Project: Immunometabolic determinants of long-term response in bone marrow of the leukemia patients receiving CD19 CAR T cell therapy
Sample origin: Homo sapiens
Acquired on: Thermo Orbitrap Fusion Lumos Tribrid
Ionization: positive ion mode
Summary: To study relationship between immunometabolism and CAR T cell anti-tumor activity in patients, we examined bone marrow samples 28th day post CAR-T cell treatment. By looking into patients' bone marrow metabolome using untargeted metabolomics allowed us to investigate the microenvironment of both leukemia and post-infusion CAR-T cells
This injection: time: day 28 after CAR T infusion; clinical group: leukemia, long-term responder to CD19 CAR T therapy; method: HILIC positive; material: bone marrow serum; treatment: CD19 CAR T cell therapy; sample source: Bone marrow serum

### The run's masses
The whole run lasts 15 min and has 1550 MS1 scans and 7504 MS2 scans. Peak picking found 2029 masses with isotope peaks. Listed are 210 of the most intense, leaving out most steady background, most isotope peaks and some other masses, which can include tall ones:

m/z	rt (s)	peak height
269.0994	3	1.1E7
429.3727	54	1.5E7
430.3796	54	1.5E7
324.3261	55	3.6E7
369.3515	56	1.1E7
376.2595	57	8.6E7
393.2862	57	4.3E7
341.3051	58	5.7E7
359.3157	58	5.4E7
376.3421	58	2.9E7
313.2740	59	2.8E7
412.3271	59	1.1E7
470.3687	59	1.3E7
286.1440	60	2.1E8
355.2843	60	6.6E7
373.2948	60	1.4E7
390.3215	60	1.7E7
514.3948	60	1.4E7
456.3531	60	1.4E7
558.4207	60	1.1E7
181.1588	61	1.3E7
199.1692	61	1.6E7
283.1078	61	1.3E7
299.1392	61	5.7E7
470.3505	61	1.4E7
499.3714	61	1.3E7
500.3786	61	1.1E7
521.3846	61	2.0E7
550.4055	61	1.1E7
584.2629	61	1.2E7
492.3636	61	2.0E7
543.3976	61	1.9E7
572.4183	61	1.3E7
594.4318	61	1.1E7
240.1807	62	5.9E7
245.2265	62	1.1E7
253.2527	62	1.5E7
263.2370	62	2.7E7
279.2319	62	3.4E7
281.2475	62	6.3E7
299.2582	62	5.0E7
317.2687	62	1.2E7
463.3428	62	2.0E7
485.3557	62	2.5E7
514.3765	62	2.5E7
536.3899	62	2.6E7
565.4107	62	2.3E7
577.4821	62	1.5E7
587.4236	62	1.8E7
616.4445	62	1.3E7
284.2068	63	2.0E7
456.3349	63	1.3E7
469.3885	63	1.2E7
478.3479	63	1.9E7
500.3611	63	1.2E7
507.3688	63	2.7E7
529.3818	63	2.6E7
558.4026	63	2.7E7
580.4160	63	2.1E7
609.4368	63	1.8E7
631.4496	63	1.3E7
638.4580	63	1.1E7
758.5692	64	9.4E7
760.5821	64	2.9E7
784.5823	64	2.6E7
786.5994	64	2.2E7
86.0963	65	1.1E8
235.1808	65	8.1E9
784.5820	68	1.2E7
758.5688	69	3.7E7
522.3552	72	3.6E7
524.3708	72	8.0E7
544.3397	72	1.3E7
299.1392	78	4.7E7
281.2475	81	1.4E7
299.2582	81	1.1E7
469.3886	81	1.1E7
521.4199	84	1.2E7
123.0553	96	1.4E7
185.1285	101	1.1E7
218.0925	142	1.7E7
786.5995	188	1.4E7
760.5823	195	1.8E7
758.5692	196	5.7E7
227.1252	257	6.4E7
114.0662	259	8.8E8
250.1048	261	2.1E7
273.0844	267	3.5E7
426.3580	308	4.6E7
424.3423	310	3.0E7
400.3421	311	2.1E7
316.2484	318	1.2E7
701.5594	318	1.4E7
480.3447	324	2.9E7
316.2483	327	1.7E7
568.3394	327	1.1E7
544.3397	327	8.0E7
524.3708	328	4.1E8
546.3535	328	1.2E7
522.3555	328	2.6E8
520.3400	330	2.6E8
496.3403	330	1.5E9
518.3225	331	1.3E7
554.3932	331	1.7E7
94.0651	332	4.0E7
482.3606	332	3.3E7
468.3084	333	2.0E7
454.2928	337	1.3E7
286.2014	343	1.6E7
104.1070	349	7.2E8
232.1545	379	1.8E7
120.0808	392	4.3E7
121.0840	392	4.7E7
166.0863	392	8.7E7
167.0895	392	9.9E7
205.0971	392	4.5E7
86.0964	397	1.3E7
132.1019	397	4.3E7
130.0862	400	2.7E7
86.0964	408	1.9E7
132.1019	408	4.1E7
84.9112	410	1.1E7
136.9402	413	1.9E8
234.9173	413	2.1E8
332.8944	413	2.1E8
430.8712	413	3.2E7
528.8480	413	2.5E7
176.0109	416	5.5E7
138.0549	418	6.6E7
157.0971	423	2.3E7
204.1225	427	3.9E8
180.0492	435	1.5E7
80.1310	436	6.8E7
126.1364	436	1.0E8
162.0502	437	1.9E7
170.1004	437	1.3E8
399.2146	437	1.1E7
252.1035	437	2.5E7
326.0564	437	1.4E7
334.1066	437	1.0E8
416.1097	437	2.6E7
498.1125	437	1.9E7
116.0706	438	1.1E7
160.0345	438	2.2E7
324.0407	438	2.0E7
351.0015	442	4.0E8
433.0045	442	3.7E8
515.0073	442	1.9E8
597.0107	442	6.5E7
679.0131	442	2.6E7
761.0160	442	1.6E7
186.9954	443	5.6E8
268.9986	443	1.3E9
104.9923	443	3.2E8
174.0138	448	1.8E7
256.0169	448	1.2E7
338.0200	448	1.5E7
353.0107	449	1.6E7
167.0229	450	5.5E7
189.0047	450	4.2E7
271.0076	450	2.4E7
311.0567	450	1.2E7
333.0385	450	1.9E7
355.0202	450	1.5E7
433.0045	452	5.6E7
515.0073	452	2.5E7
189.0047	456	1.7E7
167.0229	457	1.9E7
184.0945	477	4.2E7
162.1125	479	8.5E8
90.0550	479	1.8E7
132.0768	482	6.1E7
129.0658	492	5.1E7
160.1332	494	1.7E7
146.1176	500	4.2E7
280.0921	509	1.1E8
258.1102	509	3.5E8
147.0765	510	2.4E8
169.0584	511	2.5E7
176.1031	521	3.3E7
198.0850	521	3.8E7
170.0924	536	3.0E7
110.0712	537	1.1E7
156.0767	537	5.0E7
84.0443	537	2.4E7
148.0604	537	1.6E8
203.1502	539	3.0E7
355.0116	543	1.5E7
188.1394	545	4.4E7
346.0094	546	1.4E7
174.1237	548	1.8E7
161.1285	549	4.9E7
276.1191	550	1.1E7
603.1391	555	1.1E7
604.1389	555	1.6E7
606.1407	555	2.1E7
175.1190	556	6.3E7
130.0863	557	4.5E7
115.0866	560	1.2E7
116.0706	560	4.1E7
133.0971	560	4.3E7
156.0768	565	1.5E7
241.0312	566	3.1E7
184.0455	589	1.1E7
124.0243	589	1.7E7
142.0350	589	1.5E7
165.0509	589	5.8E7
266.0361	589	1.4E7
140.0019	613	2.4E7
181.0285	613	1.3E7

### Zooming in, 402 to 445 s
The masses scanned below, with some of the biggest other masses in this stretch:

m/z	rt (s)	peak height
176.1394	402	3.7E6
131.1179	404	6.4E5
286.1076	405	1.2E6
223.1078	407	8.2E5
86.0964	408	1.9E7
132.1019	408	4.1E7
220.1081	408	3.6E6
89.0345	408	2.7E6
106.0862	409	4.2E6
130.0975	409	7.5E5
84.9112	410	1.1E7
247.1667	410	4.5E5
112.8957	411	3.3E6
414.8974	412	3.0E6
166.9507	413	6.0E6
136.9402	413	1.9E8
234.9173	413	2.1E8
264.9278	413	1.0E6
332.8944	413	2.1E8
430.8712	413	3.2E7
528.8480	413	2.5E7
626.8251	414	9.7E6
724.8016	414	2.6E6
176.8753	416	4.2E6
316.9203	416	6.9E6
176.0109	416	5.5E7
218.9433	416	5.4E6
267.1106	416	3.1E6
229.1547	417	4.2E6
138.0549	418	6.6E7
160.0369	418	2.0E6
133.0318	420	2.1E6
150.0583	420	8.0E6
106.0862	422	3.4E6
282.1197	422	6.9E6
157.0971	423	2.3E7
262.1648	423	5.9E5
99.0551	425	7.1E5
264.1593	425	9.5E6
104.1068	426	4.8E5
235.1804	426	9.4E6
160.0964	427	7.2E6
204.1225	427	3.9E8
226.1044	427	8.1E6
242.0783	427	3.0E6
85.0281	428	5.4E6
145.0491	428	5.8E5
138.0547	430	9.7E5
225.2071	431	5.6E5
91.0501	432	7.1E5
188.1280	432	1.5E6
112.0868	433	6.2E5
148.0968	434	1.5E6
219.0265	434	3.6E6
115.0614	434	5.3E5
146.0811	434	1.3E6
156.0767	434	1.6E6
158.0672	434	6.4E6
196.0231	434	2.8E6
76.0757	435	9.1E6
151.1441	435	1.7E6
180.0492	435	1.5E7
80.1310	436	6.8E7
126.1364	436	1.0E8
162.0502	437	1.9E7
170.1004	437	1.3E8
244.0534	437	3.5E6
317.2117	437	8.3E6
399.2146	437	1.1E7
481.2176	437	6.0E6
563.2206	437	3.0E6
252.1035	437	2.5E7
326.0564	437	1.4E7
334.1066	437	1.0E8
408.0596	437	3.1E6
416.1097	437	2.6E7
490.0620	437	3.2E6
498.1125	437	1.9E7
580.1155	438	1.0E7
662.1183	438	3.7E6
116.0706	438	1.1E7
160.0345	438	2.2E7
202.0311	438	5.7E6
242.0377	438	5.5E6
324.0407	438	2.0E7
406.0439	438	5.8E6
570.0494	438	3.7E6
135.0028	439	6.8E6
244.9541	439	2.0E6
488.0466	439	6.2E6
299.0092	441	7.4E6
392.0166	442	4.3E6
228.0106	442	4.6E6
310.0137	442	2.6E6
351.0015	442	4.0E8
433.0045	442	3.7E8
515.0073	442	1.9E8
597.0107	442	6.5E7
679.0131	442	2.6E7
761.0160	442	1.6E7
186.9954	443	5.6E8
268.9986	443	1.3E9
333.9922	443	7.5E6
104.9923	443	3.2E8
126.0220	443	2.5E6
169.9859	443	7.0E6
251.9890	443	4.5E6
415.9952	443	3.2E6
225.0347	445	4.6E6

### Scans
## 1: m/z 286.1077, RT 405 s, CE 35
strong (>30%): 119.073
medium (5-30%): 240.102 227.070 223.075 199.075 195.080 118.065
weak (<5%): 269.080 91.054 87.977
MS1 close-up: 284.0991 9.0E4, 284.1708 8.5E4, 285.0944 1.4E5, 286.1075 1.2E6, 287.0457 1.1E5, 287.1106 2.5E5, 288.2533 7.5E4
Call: Likely formula C16H15NO4 ([M+H]+, ion C16H16NO4+). Confidence 0.82.
Peaks:
269.080 C16H13O4+ (loss of NH3)
240.102 C15H14NO2+ (loss of CH2O2)
227.070 C14H11O3+ (loss of C2H5NO)
223.075 C15H11O2+ (loss of CH5NO2)
199.075 C13H11O2+ (loss of C3H5NO2)
195.080 C14H11O+ (loss of C2H5NO3)
119.073 C8H9N+•
118.065 C8H8N+ (loss of C8H8O4)
91.054 C7H7+ (loss of C9H9NO4)
Candidates for C16H15NO4 [M+H]+, with the chance of each:
NC(Cc1ccc(Oc2ccc(C=O)cc2)cc1)C(=O)O (in silico), p=0.18
something else, p=0.82

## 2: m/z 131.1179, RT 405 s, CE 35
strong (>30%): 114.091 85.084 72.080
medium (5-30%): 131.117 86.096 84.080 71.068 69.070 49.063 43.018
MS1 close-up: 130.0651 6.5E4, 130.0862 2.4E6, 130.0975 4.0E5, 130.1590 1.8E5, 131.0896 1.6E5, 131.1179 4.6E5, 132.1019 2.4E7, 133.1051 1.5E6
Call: Composition C6H15N2O+; not identified further. This ion alone may not settle the call. Confidence 0.93.
Peaks:
131.117 precursor
114.091 C6H12NO+ (loss of NH3)
86.096 C5H12N+ (loss of CH3NO)
84.080 C5H10N+ (loss of CH5NO)
72.080 C4H10N+ (loss of C2H5NO)
69.070 C5H9+ (loss of CH6N2O)
43.018 C2H3O+ (loss of C4H12N2)

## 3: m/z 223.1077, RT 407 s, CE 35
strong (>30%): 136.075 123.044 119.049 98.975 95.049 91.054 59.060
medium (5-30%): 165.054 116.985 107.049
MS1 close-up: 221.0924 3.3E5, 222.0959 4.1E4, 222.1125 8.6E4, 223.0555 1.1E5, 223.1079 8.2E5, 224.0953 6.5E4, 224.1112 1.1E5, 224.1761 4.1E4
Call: Likely formula C11H14N2O3 ([M+H]+, ion C11H15N2O3+). Confidence 1.00.
Peaks:
165.054 C9H9O3+ (loss of C2H6N2)
136.075 C8H10NO+ (loss of C3H5NO2)
123.044 C7H7O2+ (loss of C4H8N2O)
119.049 C8H7O+ (loss of C3H8N2O2)
107.049 C7H7O+ (loss of C4H8N2O2)
95.049 C6H7O+ (loss of C5H8N2O2)
91.054 C7H7+ (loss of C4H8N2O3)
59.060 C2H7N2+ (loss of C9H8O3)
Candidates for C11H14N2O3 [M+H]+, with the chance of each:
CC(N)=NC(Cc1ccc(O)cc1)C(=O)O (in silico), p=0.18
something else, p=0.82

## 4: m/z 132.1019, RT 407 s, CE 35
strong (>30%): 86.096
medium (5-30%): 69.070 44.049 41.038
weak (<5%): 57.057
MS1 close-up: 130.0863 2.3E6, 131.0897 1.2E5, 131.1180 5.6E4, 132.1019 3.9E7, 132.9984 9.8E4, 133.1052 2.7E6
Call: [M+H]+ of C6H13NO2; probably Leucine, CC(C)CC(N)C(=O)O or a near isomer. Confidence 0.78.
Peaks:
86.096 C5H12N+ (loss of CH2O2)
69.070 C5H9+ (loss of CH5NO2)
44.049 C2H6N+ (loss of C4H8O2)
41.038 C3H5+ (loss of C3H9NO2)
Candidates for C6H13NO2 [M+H]+, with the chance of each:
Leucine, CC(C)CC(N)C(=O)O, p=0.41
something else, p=0.59

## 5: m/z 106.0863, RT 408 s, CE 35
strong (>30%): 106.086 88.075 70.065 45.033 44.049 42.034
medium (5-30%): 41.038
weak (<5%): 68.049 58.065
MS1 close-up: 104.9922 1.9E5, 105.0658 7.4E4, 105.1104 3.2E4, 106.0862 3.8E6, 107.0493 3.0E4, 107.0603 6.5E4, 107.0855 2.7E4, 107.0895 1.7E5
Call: Level 2: Diethanolamine | C4H11NO2 | [M+H]+ | OCCNCCO.
Peaks:
106.086 precursor
88.075 C4H10NO+ (loss of H2O)
70.065 C4H8N+ (loss of 2 H2O)
45.033 C2H5O+ (loss of C2H7NO)
44.049 C2H6N+ (loss of C2H6O2)
42.034 C2H4N+
41.038 C3H5+

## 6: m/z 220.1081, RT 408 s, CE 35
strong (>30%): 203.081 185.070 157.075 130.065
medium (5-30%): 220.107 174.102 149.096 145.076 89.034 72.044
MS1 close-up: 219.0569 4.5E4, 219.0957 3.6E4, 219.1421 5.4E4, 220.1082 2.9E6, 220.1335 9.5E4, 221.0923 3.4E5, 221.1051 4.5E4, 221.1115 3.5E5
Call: Likely formula C11H13N3O2 ([M+H]+, ion C11H14N3O2+). Confidence 0.96.
Peaks:
220.107 precursor
203.081 C11H11N2O2+ (loss of NH3)
185.070 C11H9N2O+ (loss of H2O + NH3)
174.102 C10H12N3+ (loss of CH2O2)
157.075 C10H9N2+ (loss of CH5NO2)
149.096 C10H13O+ (loss of CHN3O)
145.076 C9H9N2+ (loss of C2H5NO2)
130.065 C9H8N+ (loss of C2H6N2O2)
89.034 C2H5N2O2+ (loss of C9H9N)
72.044 C3H6NO+ (loss of C8H8N2O)

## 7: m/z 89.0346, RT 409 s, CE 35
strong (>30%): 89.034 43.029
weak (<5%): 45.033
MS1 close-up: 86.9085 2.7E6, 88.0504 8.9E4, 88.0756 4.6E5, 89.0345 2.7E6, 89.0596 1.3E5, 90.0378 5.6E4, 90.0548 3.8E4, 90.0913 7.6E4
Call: Comes out with scan 6, whose fragments include this mass, so it may be a piece formed before the scan. Without that clue: Likely formula C2H4N2O2 ([M+H]+, ion C2H5N2O2+). Confidence 0.99.

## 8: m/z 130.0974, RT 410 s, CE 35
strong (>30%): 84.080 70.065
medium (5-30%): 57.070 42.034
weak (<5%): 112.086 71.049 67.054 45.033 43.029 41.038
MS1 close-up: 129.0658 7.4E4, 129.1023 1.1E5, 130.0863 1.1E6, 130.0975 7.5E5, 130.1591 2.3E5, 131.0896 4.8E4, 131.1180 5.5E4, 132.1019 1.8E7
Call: Composition C5H12N3O+; not identified further. Confidence 1.00.
Peaks:
71.049 C4H7O+ (loss of CH5N3)
70.065 C4H8N+ (loss of CH4N2O)
57.070 C4H9+ (loss of CH3N3O)
42.034 C2H4N+ (loss of C3H8N2O)
41.038 C3H5+ (loss of C2H7N3O)
Candidates for C5H11N3O [M+H]+, with the chance of each:
4-guanidinobutanal, N=C(N)NCCCC=O, p=0.09
2-hydroxypyrrolidine-1-carboximidamide, N=C(N)N1CCCC1O, p=0.04
something else, p=0.87

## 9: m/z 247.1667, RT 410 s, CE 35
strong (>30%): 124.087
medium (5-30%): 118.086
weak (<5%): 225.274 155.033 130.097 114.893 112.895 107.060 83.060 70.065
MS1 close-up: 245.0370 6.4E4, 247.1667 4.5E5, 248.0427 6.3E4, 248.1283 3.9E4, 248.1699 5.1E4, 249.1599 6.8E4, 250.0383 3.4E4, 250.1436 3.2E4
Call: Composition C12H19N6+; not identified further. Confidence 0.96.
Peaks:
124.087 C6H10N3+ (loss of C6H9N3)
83.060 C4H7N2+ (loss of C8H12N4)

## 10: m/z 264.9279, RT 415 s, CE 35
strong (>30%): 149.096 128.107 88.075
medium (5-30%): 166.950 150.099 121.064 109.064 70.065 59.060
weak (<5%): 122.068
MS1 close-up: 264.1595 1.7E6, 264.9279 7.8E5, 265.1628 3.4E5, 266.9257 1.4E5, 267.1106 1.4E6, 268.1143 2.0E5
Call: Mass differences fit H3PO4 to 166.950. By mass alone: 59.060 C2H7N2+. No confident formula. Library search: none.

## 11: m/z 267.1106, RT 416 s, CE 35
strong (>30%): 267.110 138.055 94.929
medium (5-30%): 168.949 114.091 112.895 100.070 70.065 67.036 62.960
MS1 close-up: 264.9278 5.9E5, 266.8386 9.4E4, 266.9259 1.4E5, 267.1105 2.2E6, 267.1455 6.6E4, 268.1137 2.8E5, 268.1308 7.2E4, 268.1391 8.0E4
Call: Composition C11H20KN2O3+; not identified further. This ion alone may not settle the call. Confidence 0.97.
Peaks:
267.110 precursor
138.055 C7H8NO2+
114.091 C6H12NO+ (loss of C5H8KNO2)
70.065 C4H8N+ (loss of C7H12KNO3)

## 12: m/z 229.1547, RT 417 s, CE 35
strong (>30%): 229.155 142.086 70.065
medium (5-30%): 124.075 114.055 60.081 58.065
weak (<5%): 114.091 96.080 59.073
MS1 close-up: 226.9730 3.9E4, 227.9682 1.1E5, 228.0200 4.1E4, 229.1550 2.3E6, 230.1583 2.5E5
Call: Composition C11H21N2O3+; not identified further. Confidence 0.99. Likely class: Carboxylic acids and derivatives.
Peaks:
229.155 precursor
142.086 C7H12NO2+ (loss of C4H9NO)
124.075 C7H10NO+ (loss of C4H11NO2)
114.055 C5H8NO2+ (loss of C6H13NO)
96.080 C6H10N+ (loss of C5H11NO3)
70.065 C4H8N+ (loss of C7H13NO3)
60.081 C3H10N+ (loss of C8H11NO3)
58.065 C3H8N+ (loss of C8H13NO3)

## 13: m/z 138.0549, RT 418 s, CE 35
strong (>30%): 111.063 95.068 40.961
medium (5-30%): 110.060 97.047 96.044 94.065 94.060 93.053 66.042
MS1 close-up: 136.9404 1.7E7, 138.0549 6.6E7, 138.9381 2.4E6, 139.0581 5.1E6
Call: Composition C7H8NO2+; not identified further. This scan alone may not settle the call. Much of the strong signal is not assigned to this ion.

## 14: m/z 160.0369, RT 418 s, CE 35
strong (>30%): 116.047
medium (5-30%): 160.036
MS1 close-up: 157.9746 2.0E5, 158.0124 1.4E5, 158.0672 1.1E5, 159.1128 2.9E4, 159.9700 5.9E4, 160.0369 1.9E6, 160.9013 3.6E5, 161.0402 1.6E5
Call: Likely formula C7H7NO2 ([M+Na]+, ion C7H7NNaO2+). This scan alone may not settle the call. Confidence 0.71.
Peaks:
160.036 precursor
116.047 C6H7NNa+ (loss of CO2)
Candidates for C7H7NO2 [M+Na]+, with the chance of each:
3-Methylpicolinic acid, Cc1cccnc1C(=O)O, p=0.08
Trigonelline, C[n+]1cccc(C(=O)[O-])c1, p=0.04
something else, p=0.88

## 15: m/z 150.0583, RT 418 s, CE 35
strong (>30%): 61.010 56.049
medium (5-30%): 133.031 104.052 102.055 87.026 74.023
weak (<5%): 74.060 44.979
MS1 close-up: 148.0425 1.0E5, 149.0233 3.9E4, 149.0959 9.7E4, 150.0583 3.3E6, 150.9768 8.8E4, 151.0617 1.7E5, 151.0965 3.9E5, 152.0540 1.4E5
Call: Neutral formula C5H11NO2S ([M+H]+); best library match Methionine, SMILES CSCCC(N)C(=O)O.
Peaks:
133.031 C5H9O2S+ (loss of NH3)
104.052 C4H10NS+ (loss of CH2O2)
102.055 C4H8NO2+ (loss of CH4S)
87.026 C4H7S+ (loss of CH5NO2)
74.023 C2H4NO2+ (loss of C3H8S)
61.010 C2H5S+ (loss of C3H7NO2)
56.049 C3H6N+ (loss of C2H6O2S)
44.979 CHS+ (loss of C4H11NO2)

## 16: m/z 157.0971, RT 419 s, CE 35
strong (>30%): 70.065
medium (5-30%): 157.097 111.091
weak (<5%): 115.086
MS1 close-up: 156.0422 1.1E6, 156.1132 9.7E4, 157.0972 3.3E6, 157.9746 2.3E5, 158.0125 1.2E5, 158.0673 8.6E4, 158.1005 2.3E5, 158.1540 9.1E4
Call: Likely formula C7H12N2O2 ([M+H]+, ion C7H13N2O2+). Confidence 0.90. Likely class: Carboxylic acids and derivatives.
Peaks:
157.097 precursor
111.091 C6H11N2+ (loss of CH2O2)
70.065 C4H8N+ (loss of C3H5NO2)
Candidates for C7H12N2O2 [M+H]+, with the chance of each:
4-Homoectoine, CC1=NCCCC(C(=O)O)N1, p=0.16
something else, p=0.84

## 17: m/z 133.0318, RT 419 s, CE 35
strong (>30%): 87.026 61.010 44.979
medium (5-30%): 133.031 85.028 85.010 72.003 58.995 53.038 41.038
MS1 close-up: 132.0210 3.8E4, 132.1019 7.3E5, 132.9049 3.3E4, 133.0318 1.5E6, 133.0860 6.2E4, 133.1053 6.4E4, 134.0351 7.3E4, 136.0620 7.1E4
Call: Comes out with scan 15, and together they fit one molecule, C5H11NO2S, as [M+H]+ there and [M+H-NH3]+ here. That would make the ion C5H9O2S+.
Peaks:
133.031 precursor
87.026 C4H7S+ (loss of CH2O2)
85.028 C4H5O2+ (loss of CH4S)
85.010 C4H5S+ (loss of CH4O2)
61.010 C2H5S+ (loss of C3H4O2)
58.995 C2H3S+ (loss of C3H6O2)
53.038 C4H5+ (loss of CH4O2S)
44.979 CHS+ (loss of C4H8O2)
41.038 C3H5+ (loss of C2H4O2S)

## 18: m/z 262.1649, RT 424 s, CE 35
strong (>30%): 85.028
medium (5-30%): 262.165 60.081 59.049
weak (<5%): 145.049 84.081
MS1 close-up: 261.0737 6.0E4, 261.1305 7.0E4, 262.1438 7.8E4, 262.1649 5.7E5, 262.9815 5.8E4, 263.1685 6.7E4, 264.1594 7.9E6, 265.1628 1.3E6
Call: Lipid: CAR 5:0;O (C12H23NO5, [M+H]+).
Peaks:
262.165 precursor
145.049 C6H9O4+ (loss of C6H15NO)
85.028 C4H5O2+ (loss of C8H19NO3)
60.081 C3H10N+
59.049 C3H7O+

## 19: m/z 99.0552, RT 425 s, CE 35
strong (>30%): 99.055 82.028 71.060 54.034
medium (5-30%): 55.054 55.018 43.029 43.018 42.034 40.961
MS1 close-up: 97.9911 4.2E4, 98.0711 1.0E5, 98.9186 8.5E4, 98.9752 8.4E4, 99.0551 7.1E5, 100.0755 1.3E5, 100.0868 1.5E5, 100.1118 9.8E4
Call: Composition C4H7N2O+; not identified further. Confidence 1.00.
Peaks:
99.055 precursor
82.028 C4H4NO+ (loss of NH3)
71.060 C3H7N2+ (loss of CO)
55.018 C3H3O+ (loss of CH4N2)
54.034 C3H4N+ (loss of CH3NO)
43.018 C2H3O+ (loss of C2H4N2)
42.034 C2H4N+ (loss of C2H3NO)

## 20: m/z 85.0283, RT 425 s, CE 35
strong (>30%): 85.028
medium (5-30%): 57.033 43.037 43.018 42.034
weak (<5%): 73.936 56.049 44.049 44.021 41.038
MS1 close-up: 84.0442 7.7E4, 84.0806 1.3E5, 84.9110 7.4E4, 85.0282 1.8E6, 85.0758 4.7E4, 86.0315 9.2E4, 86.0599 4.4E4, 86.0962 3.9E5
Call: Composition C4H5O2+; not identified further. May be an in-source fragment. Confidence 0.98.
Peaks:
85.028 precursor
57.033 C3H5O+ (loss of CO)
43.018 C2H3O+ (loss of C2H2O)
41.038 C3H5+ (loss of CO2)

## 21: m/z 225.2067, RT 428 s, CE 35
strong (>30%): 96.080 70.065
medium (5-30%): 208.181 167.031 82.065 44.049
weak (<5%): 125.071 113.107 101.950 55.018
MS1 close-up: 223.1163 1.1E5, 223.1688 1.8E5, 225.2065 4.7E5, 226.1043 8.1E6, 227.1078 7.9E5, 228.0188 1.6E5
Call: Likely formula C12H24N4 ([M+H]+, ion C12H25N4+). Confidence 0.90.
Peaks:
208.181 C12H22N3+ (loss of NH3)
113.107 C6H13N2+ (loss of C6H12N2)
96.080 C6H10N+ (loss of C6H15N3)
82.065 C5H8N+ (loss of C7H17N3)
70.065 C4H8N+ (loss of C8H17N3)
44.049 C2H6N+ (loss of C10H19N3)
Candidates for C12H24N4 [M+H]+, with the chance of each:
CC1CC2NC(C)NC3NC(C)CC(N1)C23, p=0.09
5,12-dimethyl-1,4,8,11-tetrazacyclotetradeca-4,11-diene, CC1=NCCNCCC(C)=NCCNCC1, p=0.08
CC1CC2NC(C)CC3NC(C)CC(N1)N32, p=0.07
something else, p=0.76

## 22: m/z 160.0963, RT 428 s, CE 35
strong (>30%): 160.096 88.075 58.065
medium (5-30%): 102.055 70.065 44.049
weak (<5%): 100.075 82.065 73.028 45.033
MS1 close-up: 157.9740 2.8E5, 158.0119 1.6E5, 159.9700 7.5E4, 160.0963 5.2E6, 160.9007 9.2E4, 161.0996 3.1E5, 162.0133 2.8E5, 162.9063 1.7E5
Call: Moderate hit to Betonicine, C[N+]1(C)CC(O)CC1C(=O)[O-]; C7H13NO3 as [M+H]+. The formula is firmer than the structure.
Peaks:
160.096 precursor
88.075 C4H10NO+ (loss of C3H4O2)
58.065 C3H8N+ (loss of C4H6O3)
45.033 C2H5O+ (loss of C5H9NO2)

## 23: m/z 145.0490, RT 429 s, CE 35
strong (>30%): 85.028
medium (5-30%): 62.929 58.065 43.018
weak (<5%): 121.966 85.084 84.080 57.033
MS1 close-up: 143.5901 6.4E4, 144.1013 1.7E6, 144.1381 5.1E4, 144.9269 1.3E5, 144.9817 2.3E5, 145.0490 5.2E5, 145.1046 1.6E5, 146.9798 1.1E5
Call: Composition C6H9O4+; not identified further. Confidence 0.95.
Peaks:
85.028 C4H5O2+ (loss of C2H4O2)
57.033 C3H5O+ (loss of C3H4O3)
43.018 C2H3O+ (loss of C4H6O3)

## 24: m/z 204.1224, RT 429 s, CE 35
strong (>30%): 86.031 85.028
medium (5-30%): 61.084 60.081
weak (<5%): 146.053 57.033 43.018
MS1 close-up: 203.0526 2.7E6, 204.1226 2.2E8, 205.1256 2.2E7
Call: Composition C9H18NO4+; not identified further. Confidence 1.00.
Peaks:
85.028 C4H5O2+ (loss of C5H13NO2)
60.081 C3H10N+ (loss of C6H8O4)

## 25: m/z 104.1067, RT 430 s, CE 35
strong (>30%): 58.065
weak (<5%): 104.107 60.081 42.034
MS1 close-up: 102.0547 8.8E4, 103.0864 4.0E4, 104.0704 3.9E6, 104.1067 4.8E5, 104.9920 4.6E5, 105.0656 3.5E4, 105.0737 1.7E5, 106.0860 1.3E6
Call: Composition C5H14NO+; not identified further. Confidence 1.00.
Peaks:
104.107 precursor
58.065 C3H8N+ (loss of C2H6O)

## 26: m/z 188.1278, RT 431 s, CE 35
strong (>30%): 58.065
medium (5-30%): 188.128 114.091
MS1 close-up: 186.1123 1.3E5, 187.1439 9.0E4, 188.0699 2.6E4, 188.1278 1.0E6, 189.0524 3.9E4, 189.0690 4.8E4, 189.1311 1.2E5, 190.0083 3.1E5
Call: Composition C9H18NO3+; not identified further. Confidence 0.99.
Peaks:
188.128 precursor
114.091 C6H12NO+ (loss of C3H6O2)
58.065 C3H8N+ (loss of C6H10O3)

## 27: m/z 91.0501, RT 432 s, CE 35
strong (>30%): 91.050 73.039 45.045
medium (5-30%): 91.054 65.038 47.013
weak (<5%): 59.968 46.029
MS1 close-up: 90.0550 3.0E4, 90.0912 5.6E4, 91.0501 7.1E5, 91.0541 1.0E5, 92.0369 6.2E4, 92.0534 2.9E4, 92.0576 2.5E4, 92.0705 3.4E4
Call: Likely formula C2H6N2O2 ([M+H]+, ion C2H7N2O2+). Confidence 0.95.
Peaks:
91.050 precursor
73.039 C2H5N2O+ (loss of H2O)
47.013 CH3O2+ (loss of CH4N2)
46.029 CH4NO+ (loss of CH3NO)
Candidates for C2H6N2O2 [M+H]+, with the chance of each:
2-hydrazinylacetic acid, NNCC(=O)O, p=0.10
2,2-dihydroxyethanimidamide, N=C(N)C(O)O, p=0.04
something else, p=0.86

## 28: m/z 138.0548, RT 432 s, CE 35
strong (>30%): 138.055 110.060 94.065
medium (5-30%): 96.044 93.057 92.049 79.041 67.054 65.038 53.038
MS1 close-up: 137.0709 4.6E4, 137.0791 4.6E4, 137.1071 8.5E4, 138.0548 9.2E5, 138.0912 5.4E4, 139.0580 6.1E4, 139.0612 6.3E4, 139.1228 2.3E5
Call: Composition C7H8NO2+; not identified further. Confidence 1.00.
Peaks:
138.055 precursor
110.060 C6H8NO+ (loss of CO)
96.044 C5H6NO+ (loss of C2H2O)
94.065 C6H8N+ (loss of CO2)
93.057 C6H7N+•
92.049 C6H6N+ (loss of CH2O2)
67.054 C5H7+ (loss of C2HNO2)
65.038 C5H5+ (loss of C2H3NO2)
53.038 C4H5+ (loss of C3H3NO2)

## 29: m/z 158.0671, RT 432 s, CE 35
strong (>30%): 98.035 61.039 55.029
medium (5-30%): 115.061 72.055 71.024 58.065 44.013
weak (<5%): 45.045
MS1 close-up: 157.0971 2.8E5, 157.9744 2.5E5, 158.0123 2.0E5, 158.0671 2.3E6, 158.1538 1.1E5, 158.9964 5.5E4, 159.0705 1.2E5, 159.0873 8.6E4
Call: Likely formula C4H7N5O2 ([M+H]+, ion C4H8N5O2+). Confidence 0.99.
Peaks:
98.035 C3H4N3O+ (loss of CH4N2O)
71.024 C2H3N2O+ (loss of C2H5N3O)
55.029 C2H3N2+ (loss of C2H5N3O2)
44.013 CH2NO+ (loss of C3H6N4O)
Candidates for C4H7N5O2 [M+H]+, with the chance of each:
NC(=O)NC1N=CNC(=O)N1 (in silico), p=0.10
NC(=O)NC1NC(=O)N=C1N (in silico), p=0.04
O=C1NNC2NC(=O)NC2N1 (in silico), p=0.03
something else, p=0.83

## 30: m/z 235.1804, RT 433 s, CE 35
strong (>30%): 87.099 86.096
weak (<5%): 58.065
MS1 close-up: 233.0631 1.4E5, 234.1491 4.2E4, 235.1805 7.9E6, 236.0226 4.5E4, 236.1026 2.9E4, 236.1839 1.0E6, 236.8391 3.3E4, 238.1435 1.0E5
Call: Likely formula C14H22N2O ([M+H]+, ion C14H23N2O+). Confidence 0.99.
Peaks:
86.096 C5H12N+ (loss of C9H11NO)
58.065 C3H8N+ (loss of C11H15NO)

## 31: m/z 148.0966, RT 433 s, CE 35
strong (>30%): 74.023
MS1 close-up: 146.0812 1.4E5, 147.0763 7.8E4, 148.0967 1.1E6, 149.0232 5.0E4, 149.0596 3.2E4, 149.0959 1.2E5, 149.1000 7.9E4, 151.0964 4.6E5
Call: Composition C6H14NO3+; not identified further. Confidence 1.00.
Peaks:
74.023 C2H4NO2+ (loss of C4H10O)

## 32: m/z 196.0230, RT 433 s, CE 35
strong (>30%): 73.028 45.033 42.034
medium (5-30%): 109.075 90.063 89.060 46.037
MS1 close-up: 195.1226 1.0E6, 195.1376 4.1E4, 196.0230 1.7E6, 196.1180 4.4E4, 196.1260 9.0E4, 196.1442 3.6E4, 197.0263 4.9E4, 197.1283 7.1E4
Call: Appears at about the same time as scan 29, and the two masses fit one molecule, C4H7N5O2, as [M+H]+ there and [M+K]+ here. The ion is then C4H7KN5O2+.
Peaks:
42.034 C2H4N+ (loss of C2H3KN4O2)

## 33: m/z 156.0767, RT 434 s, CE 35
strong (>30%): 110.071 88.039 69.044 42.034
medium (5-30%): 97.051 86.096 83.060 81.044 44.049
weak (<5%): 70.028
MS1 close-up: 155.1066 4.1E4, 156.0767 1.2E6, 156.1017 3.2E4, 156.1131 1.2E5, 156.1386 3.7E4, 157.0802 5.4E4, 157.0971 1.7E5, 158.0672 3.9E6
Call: Level 3: C6H9N3O2 | [M+H]+ | 3-(1-Pyrazolyl)-alanine or isomer | NC(Cn1cccn1)C(=O)O.
Peaks:
110.071 C5H8N3+ (loss of CH2O2)
88.039 C3H6NO2+ (loss of C3H4N2)
83.060 C4H7N2+ (loss of C2H3NO2)
81.044 C4H5N2+ (loss of C2H5NO2)
70.028 C3H4NO+ (loss of C3H6N2O)
69.044 C3H5N2+ (loss of C3H5NO2)

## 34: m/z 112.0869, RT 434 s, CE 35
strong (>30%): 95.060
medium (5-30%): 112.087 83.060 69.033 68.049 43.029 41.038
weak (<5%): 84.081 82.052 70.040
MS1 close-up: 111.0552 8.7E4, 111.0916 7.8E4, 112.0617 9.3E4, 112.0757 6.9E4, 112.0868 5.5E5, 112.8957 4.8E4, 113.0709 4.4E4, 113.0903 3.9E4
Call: Putatively Histamine (C5H9N3, [M+H]+): c1(CCN)c[nH]cn1.
Peaks:
112.087 precursor
95.060 C5H7N2+ (loss of NH3)
83.060 C4H7N2+ (loss of CH3N)
68.049 C4H6N+ (loss of CH4N2)
41.038 C3H5+ (loss of C2H5N3)

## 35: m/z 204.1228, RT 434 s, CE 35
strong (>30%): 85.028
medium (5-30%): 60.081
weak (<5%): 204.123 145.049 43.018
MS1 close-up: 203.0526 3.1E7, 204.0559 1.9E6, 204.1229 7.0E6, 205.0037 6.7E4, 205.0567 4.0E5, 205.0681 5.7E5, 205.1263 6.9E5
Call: Composition C9H18NO4+; not identified further. Confidence 1.00. Likely class: Carboxylic acids and derivatives.
Peaks:
204.123 precursor
85.028 C4H5O2+ (loss of C5H13NO2)
60.081 C3H10N+ (loss of C6H8O4)

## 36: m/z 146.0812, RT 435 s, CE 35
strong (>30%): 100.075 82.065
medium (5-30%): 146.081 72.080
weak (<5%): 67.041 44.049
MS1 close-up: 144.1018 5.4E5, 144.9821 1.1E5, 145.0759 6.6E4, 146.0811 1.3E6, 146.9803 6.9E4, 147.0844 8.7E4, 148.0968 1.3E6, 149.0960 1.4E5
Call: Tentatively CN1CC(O)CC1C(=O)O (C6H11NO3, [M+H]+). Confidence 0.63.
Peaks:
146.081 precursor
100.075 C5H10NO+ (loss of CH2O2)
82.065 C5H8N+ (loss of CH2O2 + H2O)
72.080 C4H10N+ (loss of C2H2O3)
Candidates for C6H11NO3 [M+H]+, with the chance of each:
CN1CC(O)CC1C(=O)O, p=0.63
O=C(O)C1CCC(O)CN1, p=0.07
(4-hydroxy-1-methylpyrrolidin-2-yl) formate, CN1CC(O)CC1OC=O, p=0.04
something else, p=0.26

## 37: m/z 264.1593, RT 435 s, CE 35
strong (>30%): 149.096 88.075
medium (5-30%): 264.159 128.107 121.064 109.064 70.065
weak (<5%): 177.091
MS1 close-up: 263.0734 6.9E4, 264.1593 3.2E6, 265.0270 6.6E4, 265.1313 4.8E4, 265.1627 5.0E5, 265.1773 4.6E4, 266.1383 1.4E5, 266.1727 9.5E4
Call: Composition C15H22NO3+; not identified further. Confidence 1.00. Likely class: Organooxygen compounds.
Peaks:
264.159 precursor
149.096 C10H13O+ (loss of C5H9NO2)
128.107 C7H14NO+ (loss of C8H8O2)
121.064 C8H9O+ (loss of C7H13NO2)
109.064 C7H9O+ (loss of C8H13NO2)
88.075 C4H10NO+ (loss of C11H12O2)
70.065 C4H8N+ (loss of C11H14O3)

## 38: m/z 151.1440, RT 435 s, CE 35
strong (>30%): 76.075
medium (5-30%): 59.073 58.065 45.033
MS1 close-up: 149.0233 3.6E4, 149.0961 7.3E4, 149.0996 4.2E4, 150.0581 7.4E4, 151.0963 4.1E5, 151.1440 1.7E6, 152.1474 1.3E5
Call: Composition C6H19N2O2+; not identified further. Confidence 1.00.
Peaks:
76.075 C3H10NO+ (loss of C3H9NO)
58.065 C3H8N+
45.033 C2H5O+

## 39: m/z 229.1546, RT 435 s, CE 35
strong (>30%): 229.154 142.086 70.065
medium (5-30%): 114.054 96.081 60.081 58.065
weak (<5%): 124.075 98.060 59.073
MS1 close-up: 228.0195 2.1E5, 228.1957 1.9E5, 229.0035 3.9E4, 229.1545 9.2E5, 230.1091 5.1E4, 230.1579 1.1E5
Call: Composition C11H21N2O3+; not identified further. Confidence 0.99.
Peaks:
229.154 precursor
142.086 C7H12NO2+ (loss of C4H9NO)
124.075 C7H10NO+ (loss of C4H11NO2)
114.054 C5H8NO2+ (loss of C6H13NO)
96.081 C6H10N+ (loss of C5H11NO3)
70.065 C4H8N+ (loss of C7H13NO3)
60.081 C3H10N+ (loss of C8H11NO3)
58.065 C3H8N+ (loss of C8H13NO3)

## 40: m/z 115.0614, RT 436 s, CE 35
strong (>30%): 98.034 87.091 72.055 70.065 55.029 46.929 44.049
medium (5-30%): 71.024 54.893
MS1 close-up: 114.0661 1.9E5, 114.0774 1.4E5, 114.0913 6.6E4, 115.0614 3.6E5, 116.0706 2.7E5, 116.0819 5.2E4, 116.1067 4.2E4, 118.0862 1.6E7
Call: Comes out with scan 29, which has this ion among its fragments, so it may be a piece broken off in the ion source. From this scan alone: Likely formula C3H6N4O ([M+H]+, ion C3H7N4O+). Confidence 0.82.
Peaks:
98.034 C3H4N3O+ (loss of NH3)
71.024 C2H3N2O+ (loss of CH4N2)
55.029 C2H3N2+ (loss of CH4N2O)
44.049 C2H6N+ (loss of CHN3O)

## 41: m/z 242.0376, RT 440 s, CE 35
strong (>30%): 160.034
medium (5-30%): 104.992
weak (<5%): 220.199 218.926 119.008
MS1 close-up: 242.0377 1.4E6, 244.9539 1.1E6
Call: Formula candidates: C6H9N3NaO6+, score 0.27. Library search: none.

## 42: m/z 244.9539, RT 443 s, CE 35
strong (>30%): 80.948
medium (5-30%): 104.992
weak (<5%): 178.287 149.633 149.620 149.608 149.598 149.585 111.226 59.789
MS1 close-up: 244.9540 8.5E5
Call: Likely salt cluster ion: C4H6O4ClNa4+. Confidence 0.97.

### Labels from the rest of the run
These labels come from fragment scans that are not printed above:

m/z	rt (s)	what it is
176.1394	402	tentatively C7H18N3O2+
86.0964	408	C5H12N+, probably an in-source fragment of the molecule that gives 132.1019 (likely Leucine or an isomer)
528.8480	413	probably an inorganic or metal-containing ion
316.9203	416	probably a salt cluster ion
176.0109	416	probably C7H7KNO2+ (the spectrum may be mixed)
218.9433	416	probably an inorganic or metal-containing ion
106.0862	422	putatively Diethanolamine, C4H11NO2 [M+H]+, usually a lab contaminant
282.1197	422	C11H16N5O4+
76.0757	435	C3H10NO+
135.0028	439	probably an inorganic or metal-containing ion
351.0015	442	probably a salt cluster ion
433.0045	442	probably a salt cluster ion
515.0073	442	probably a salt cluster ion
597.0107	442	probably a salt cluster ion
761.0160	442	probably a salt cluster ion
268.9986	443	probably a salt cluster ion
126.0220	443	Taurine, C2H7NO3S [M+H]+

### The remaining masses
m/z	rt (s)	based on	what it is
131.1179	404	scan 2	probably C6H15N2O+
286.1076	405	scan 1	probably C16H15NO4 [M+H]+
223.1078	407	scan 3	probably C11H14N2O3 [M+H]+
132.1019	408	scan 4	likely Leucine or an isomer, C6H13NO2 [M+H]+
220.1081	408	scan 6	probably C11H13N3O2 [M+H]+
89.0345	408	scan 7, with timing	C2H5N2O2+, probably an in-source fragment of the molecule that gives 220.1081 (C11H13N3O2)
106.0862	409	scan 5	putatively Diethanolamine, C4H11NO2 [M+H]+, usually a lab contaminant
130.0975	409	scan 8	C5H12N3O+
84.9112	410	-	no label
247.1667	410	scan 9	C12H19N6+
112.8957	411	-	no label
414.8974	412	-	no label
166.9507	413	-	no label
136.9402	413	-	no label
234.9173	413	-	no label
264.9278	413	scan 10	no label
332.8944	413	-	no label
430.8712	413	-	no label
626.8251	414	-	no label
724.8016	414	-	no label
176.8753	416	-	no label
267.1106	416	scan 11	probably C11H20KN2O3+
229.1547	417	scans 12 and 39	C11H21N2O3+
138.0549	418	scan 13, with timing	probably [M+H]+ of the molecule that gives 160.0369 (C7H7NO2)
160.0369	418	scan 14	probably C7H7NO2 [M+Na]+
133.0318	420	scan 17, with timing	probably [M+H-NH3]+ of the molecule that gives 150.0583 (putatively Methionine)
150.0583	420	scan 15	putatively Methionine, C5H11NO2S [M+H]+
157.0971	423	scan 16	probably C7H12N2O2 [M+H]+
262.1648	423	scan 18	CAR 5:0;O, C12H23NO5 [M+H]+
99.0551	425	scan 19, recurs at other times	C4H7N2O+ (perhaps background, or a peak's tail)
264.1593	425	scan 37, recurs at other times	C15H22NO3+ (perhaps background, or a peak's tail)
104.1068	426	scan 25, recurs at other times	C5H14NO+ (perhaps background, or a peak's tail)
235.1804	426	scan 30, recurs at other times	probably C14H22N2O [M+H]+ (perhaps background, or a peak's tail)
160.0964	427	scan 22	tentatively Betonicine or an isomer, C7H13NO3 [M+H]+
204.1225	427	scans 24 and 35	C9H18NO4+, which with 226.1044, 242.0783 and 85.0281 fits [M+H]+ of C9H17NO4
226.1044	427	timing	probably [M+Na]+ of the molecule that gives 204.1225 (C9H17NO4)
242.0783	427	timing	probably [M+K]+ of the molecule that gives 204.1225 (C9H17NO4)
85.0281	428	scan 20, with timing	C4H5O2+, probably an in-source fragment of the molecule that gives 204.1225 (C9H17NO4)
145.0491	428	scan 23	C6H9O4+
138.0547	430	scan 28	C7H8NO2+
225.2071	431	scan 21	probably C12H24N4 [M+H]+
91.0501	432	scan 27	probably C2H6N2O2 [M+H]+
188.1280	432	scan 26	C9H18NO3+
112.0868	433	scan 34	putatively Histamine, C5H9N3 [M+H]+
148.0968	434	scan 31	C6H14NO3+
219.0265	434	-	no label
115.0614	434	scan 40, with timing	C3H7N4O+, probably an in-source fragment of the molecule that gives 158.0672 (C4H7N5O2)
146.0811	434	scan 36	tentatively CN1CC(O)CC1C(=O)O, C6H11NO3 [M+H]+
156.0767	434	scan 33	tentatively 3-(1-Pyrazolyl)-alanine or an isomer, C6H9N3O2 [M+H]+
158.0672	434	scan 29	probably C4H7N5O2 [M+H]+
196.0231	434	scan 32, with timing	probably [M+K]+ of the molecule that gives 158.0672 (C4H7N5O2)
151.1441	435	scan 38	C6H19N2O2+
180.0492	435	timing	probably [M+Na]+ of the molecule that gives 158.0672 (C4H7N5O2)
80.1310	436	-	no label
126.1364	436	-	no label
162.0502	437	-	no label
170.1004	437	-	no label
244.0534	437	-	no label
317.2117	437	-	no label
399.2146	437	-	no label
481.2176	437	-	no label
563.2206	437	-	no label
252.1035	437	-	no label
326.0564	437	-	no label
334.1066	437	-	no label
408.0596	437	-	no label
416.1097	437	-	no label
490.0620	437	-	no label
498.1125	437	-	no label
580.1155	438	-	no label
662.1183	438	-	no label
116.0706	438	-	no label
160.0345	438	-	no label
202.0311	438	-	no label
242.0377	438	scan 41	no label
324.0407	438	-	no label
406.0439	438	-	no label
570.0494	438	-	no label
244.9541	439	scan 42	probably a salt cluster ion
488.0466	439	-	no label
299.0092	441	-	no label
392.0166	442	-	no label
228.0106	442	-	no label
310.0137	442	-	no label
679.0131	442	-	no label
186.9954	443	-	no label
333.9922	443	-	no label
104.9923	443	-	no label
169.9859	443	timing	probably [M+2Na-H]+ of the molecule that gives 126.0220 (Taurine)
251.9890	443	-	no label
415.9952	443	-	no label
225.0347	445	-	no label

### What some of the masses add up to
- At 408 s, 2 masses probably come from one molecule, likely Leucine or an isomer (C6H13NO2): 132.1019 [M+H]+ and 86.0964 fragment.
- At 408 s, 2 masses probably come from one molecule, C11H13N3O2: 220.1081 [M+H]+ and 89.0345 fragment.
- At 418 s, 2 masses probably come from one molecule, C7H7NO2: 160.0369 [M+Na]+ and 138.0549 [M+H]+.
- At 420 s, 2 masses probably come from one molecule, putatively Methionine (C5H11NO2S): 150.0583 [M+H]+ and 133.0318 [M+H-NH3]+.
- At 427 s, 4 masses probably come from one molecule, C9H17NO4: 204.1225 [M+H]+, 226.1044 [M+Na]+, 242.0783 [M+K]+ and 85.0281 fragment.
- At 434 s, 4 masses probably come from one molecule, C4H7N5O2: 158.0672 [M+H]+, 180.0492 [M+Na]+, 196.0231 [M+K]+ and 115.0614 fragment.
- At 443 s, 2 masses probably come from one molecule, Taurine (C2H7NO3S): 126.0220 [M+H]+ and 169.9859 [M+2Na-H]+.